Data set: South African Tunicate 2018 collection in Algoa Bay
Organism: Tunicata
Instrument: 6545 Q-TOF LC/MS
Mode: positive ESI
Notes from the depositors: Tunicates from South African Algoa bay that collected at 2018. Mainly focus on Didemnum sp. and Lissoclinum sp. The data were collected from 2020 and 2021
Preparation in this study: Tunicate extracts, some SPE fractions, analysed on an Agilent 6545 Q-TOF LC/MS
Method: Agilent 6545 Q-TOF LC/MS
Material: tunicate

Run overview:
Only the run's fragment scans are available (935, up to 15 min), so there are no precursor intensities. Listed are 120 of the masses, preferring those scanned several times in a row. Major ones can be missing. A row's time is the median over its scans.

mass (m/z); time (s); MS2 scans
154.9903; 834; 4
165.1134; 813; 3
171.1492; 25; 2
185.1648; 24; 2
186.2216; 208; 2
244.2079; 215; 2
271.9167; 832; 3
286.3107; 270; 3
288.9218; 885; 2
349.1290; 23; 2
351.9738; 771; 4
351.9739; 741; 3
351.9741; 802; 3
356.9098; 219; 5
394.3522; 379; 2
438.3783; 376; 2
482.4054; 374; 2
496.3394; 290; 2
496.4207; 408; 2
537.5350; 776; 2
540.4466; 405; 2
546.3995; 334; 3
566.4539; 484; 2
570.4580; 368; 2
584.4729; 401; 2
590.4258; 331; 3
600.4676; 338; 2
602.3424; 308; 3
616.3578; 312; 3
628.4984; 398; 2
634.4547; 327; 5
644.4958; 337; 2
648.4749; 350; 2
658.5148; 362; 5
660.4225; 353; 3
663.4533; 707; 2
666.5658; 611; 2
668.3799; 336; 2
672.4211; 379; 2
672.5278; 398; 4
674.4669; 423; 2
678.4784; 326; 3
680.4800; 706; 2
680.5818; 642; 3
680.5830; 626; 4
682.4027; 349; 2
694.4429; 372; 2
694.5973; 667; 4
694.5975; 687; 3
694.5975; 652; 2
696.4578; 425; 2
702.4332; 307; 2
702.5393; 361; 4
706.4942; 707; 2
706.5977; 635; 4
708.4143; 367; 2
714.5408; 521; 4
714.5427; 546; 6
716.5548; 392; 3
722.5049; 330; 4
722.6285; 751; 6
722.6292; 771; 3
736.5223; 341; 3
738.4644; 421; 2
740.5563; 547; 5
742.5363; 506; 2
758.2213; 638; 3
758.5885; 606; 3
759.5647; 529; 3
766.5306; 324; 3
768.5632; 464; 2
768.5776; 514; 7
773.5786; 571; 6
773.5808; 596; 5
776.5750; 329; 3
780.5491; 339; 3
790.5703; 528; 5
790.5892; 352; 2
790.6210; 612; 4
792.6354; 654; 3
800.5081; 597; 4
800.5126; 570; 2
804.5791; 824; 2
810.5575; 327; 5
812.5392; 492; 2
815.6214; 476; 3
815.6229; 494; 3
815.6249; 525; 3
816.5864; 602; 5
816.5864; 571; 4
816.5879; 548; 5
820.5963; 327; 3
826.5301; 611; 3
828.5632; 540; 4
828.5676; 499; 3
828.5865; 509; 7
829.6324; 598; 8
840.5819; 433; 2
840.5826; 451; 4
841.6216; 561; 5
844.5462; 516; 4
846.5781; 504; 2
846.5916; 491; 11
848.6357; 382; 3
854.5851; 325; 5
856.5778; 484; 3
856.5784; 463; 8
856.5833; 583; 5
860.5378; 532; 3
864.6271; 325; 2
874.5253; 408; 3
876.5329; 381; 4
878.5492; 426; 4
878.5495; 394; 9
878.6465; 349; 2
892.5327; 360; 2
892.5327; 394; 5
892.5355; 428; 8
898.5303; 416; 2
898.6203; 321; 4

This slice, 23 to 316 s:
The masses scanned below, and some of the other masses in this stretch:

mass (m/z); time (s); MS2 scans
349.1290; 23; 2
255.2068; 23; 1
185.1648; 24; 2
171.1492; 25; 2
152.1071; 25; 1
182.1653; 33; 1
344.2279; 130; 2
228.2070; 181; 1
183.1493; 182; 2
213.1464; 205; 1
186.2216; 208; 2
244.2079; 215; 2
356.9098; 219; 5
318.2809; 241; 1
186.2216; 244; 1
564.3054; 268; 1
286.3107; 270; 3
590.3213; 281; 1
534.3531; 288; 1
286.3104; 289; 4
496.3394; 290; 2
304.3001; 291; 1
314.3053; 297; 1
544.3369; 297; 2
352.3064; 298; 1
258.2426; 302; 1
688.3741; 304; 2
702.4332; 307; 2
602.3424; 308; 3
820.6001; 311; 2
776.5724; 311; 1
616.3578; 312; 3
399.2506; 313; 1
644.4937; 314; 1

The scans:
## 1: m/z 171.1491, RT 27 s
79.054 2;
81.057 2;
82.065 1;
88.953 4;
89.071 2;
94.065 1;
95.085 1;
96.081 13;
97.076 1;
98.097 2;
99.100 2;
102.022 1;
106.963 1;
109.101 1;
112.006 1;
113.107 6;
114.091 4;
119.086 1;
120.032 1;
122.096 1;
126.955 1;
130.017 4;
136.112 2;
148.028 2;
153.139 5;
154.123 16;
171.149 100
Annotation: Likely formula C9H18N2O ([M+H]+, ion C9H19N2O+).
Fragment ions: 171.149: C9H19N2O+ precursor; 154.123: C9H16NO+ (loss of NH3); 153.139: C9H17N2+ (loss of H2O); 136.112: C9H14N+ (loss of H2O + NH3); 122.096: C8H12N+; 114.091: C6H12NO+ (loss of C3H7N); 113.107: C6H13N2+ (loss of C3H6O); 109.101: C8H13+ (loss of CH6N2O); 98.097: C6H12N+ (loss of C3H7NO); 96.081: C6H10N+ (loss of C3H9NO); 95.085: C7H11+ (loss of C2H8N2O); 94.065: C6H8N+; 89.071: C3H9N2O+ (loss of C6H10); 82.065: C5H8N+ (loss of C4H11NO); 79.054: C6H7+

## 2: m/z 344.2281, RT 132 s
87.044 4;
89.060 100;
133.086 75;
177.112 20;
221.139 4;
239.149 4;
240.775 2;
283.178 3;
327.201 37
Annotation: Best structure, with high confidence: heptaethylene glycol, OCCOCCOCCOCCOCCOCCOCCO (C14H30O8, [M+NH4]+). Likely class: Organooxygen compounds.
Fragment ions: 327.201: C14H31O8+ (loss of NH3); 239.149: C10H23O6+ (*OCCOCCOCCOCCOCCO); 177.112: C8H17O4+ (*CCOCCOCCOCCO); 133.086: C6H13O3+ (*CCOCCOCCO); 89.060: C4H9O2+ (*CCOCCO)
Ranked candidates for C14H30O8 [M+NH4]+: 0.96 heptaethylene glycol, OCCOCCOCCOCCOCCOCCOCCO; 0.04 something else

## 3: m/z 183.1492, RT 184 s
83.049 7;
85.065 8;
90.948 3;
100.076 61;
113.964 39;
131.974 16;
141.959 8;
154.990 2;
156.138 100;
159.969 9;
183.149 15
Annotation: Likely formula C10H18N2O ([M+H]+, ion C10H19N2O+).
Fragment ions: 183.149: C10H19N2O+ precursor; 156.138: C9H18NO+ (loss of HCN); 100.076: C5H10NO+ (loss of C5H9N); 85.065: C5H9O+ (loss of C5H10N2); 83.049: C5H7O+

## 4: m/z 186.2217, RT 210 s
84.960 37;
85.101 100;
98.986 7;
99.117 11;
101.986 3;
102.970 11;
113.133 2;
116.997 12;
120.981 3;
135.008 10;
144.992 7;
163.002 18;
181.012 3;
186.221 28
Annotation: Ion formula C12H28N+; adduct and structure open. Likely class: Organonitrogen compounds.
Fragment ions: 186.221: C12H28N+ precursor; 99.117: C7H15+ (loss of C5H13N); 85.101: C6H13+

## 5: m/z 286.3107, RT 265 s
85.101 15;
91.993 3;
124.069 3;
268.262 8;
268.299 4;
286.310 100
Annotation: Ion formula C18H40NO+; adduct and structure open.
Fragment ions: 286.310: C18H40NO+ precursor; 268.299: C18H38N+ (loss of H2O); 85.101: C6H13+

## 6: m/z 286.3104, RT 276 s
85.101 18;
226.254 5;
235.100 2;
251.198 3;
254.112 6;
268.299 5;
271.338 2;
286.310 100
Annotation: Ion formula C18H40NO+; adduct and structure open.
Fragment ions: 286.310: C18H40NO+ precursor; 268.299: C18H38N+ (loss of H2O); 85.101: C6H13+
Ranked candidates for C18H39NO [M+H]+: 0.20 4-(tetradecylamino)butan-2-ol, CCCCCCCCCCCCCCNCCC(C)O; 0.80 something else

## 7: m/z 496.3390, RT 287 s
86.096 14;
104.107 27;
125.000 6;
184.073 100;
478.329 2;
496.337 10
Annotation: Fragments are those of a lysophosphatidylcholine. Mass fits LPC 16:0, C24H50NO7P, as [M+H]+. The spectrum gives chain length, not branching or attachment site.
Fragment ions: 496.337: C24H51NO7P+ precursor; 125.000: C2H6O4P+; 104.107: C5H14NO+; 86.096: C5H12N+

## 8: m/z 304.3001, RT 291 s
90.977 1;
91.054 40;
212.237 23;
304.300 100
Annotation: Benzododecinium, CCCCCCCCCCCC[N+](C)(C)Cc1ccccc1 or a close isomer (C21H38N, [M]+). Likely class: Benzene and substituted derivatives.
Fragment ions: 304.300: C21H38N+ precursor; 212.237: C14H30N+ (loss of C7H8); 91.054: C7H7+

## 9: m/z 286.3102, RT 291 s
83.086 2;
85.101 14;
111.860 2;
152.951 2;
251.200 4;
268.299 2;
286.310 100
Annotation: Likely formula C18H39NO ([M+H]+, ion C18H40NO+).
Fragment ions: 286.310: C18H40NO+ precursor; 268.299: C18H38N+ (loss of H2O); 85.101: C6H13+; 83.086: C6H11+

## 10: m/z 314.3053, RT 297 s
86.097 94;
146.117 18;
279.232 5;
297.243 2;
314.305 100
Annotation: Tentative composition C19H40NO2+.
Fragment ions: 314.305: C19H40NO2+ precursor; 146.117: C7H16NO2+; 86.097: C5H12N+
Ranked candidates for C19H39NO2 [M+H]+: 0.25 dodecyl 3-(diethylamino)propanoate, CCCCCCCCCCCCOC(=O)CCN(CC)CC; 0.75 something else

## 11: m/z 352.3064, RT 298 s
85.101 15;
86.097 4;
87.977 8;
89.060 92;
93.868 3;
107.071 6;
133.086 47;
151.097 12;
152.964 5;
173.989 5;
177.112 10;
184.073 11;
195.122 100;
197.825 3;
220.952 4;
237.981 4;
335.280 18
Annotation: Likely formula C18H38O5 ([M+NH4]+, ion C18H42NO5+).
Fragment ions: 335.280: C18H39O5+ (loss of NH3); 195.122: C8H19O5+; 151.097: C6H15O4+; 107.071: C4H11O3+; 85.101: C6H13+
Ranked candidates for C18H38O5 [M+NH4]+: 0.37 2-[2-[2-(2-decoxyethoxy)ethoxy]ethoxy]ethanol, CCCCCCCCCCOCCOCCOCCOCCO; 0.05 2-[2-[2-[2-(8-methylnonoxy)ethoxy]ethoxy]ethoxy]ethanol, CC(C)CCCCCCCOCCOCCOCCOCCO; 0.58 something else

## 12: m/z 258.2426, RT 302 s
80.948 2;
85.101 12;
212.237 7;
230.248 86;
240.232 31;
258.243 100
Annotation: Likely formula C15H31NO2 ([M+H]+, ion C15H32NO2+).
Fragment ions: 258.243: C15H32NO2+ precursor; 240.232: C15H30NO+ (loss of H2O); 230.248: C14H32NO+ (loss of CO); 212.237: C14H30N+ (loss of CH2O2); 85.101: C6H13+

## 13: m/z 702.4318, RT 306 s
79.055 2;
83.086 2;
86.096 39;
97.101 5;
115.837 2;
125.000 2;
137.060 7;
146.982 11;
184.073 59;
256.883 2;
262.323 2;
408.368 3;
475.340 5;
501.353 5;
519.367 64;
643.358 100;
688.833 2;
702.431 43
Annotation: Likely formula C34H66NO10P ([M+Na]+, ion C34H66NNaO10P+). Likely class: Glycerophospholipids.
Fragment ions: 702.431: C34H66NNaO10P+ precursor; 643.358: C31H57NaO10P+ (loss of C3H9N); 475.340: C27H48NaO5+; 146.982: C2H5NaO4P+; 137.060: C8H9O2+; 97.101: C7H13+; 86.096: C5H12N+

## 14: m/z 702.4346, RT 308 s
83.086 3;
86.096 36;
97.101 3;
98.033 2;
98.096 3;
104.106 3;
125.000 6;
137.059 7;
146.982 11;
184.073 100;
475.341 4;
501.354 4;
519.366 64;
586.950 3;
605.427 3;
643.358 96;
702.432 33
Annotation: Ion formula C34H66NNaO10P+; adduct and structure open. Likely class: Glycerophospholipids.
Fragment ions: 702.432: C34H66NNaO10P+ precursor; 643.358: C31H57NaO10P+ (loss of C3H9N); 146.982: C2H5NaO4P+; 137.059: C8H9O2+; 86.096: C5H12N+

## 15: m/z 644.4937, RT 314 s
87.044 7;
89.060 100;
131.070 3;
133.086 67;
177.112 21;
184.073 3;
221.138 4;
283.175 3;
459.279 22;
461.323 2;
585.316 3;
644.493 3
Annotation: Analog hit: Polidocanol | CCCCCCCCCCCCOCCOCCOCCOCCOCCOCCOCCOCCOCCO | [M+NH4]+ | delta +44.0262 | +C2H4O. Ion C32H70NO11+, neutral C32H66O11. The formula is firmer than the structure.
Fragment ions: 644.493: C32H70NO11+ precursor; 459.279: C20H43O11+; 283.175: C12H27O7+; 221.138: C10H21O5+; 177.112: C8H17O4+; 133.086: C6H13O3+; 131.070: C6H11O3+; 89.060: C4H9O2+; 87.044: C4H7O2+

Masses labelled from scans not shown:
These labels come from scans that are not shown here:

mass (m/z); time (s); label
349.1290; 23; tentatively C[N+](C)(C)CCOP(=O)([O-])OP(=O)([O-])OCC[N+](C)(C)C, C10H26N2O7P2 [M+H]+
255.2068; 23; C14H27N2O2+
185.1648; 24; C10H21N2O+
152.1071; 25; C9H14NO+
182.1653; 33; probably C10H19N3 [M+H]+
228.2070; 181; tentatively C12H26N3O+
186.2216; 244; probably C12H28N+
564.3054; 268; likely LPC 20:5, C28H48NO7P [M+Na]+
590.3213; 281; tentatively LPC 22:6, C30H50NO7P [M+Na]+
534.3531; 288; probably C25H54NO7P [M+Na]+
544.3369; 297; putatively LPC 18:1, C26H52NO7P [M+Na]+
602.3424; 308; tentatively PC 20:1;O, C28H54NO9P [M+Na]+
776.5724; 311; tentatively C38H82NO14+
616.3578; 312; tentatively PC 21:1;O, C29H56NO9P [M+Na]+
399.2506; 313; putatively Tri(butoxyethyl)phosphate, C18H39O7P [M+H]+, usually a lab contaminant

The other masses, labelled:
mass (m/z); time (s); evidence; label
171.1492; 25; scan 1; probably C9H18N2O [M+H]+
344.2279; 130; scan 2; heptaethylene glycol, C14H30O8 [M+NH4]+, usually a lab contaminant
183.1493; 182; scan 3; probably C10H18N2O [M+H]+
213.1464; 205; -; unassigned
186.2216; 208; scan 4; C12H28N+
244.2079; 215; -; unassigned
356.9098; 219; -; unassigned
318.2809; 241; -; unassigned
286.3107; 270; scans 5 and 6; C18H40NO+
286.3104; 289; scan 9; probably C18H39NO [M+H]+
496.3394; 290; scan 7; LPC 16:0, C24H50NO7P [M+H]+
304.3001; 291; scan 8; Benzododecinium or an isomer, C21H38N [M]+, usually a lab contaminant
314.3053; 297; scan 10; tentatively C19H40NO2+
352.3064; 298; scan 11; probably C18H38O5 [M+NH4]+
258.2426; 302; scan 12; probably C15H31NO2 [M+H]+
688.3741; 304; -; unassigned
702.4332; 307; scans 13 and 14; probably C34H66NO10P [M+Na]+
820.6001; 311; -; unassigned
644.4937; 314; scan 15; probably C32H66O11 [M+NH4]+, in a PEG-type series, so probably a contaminant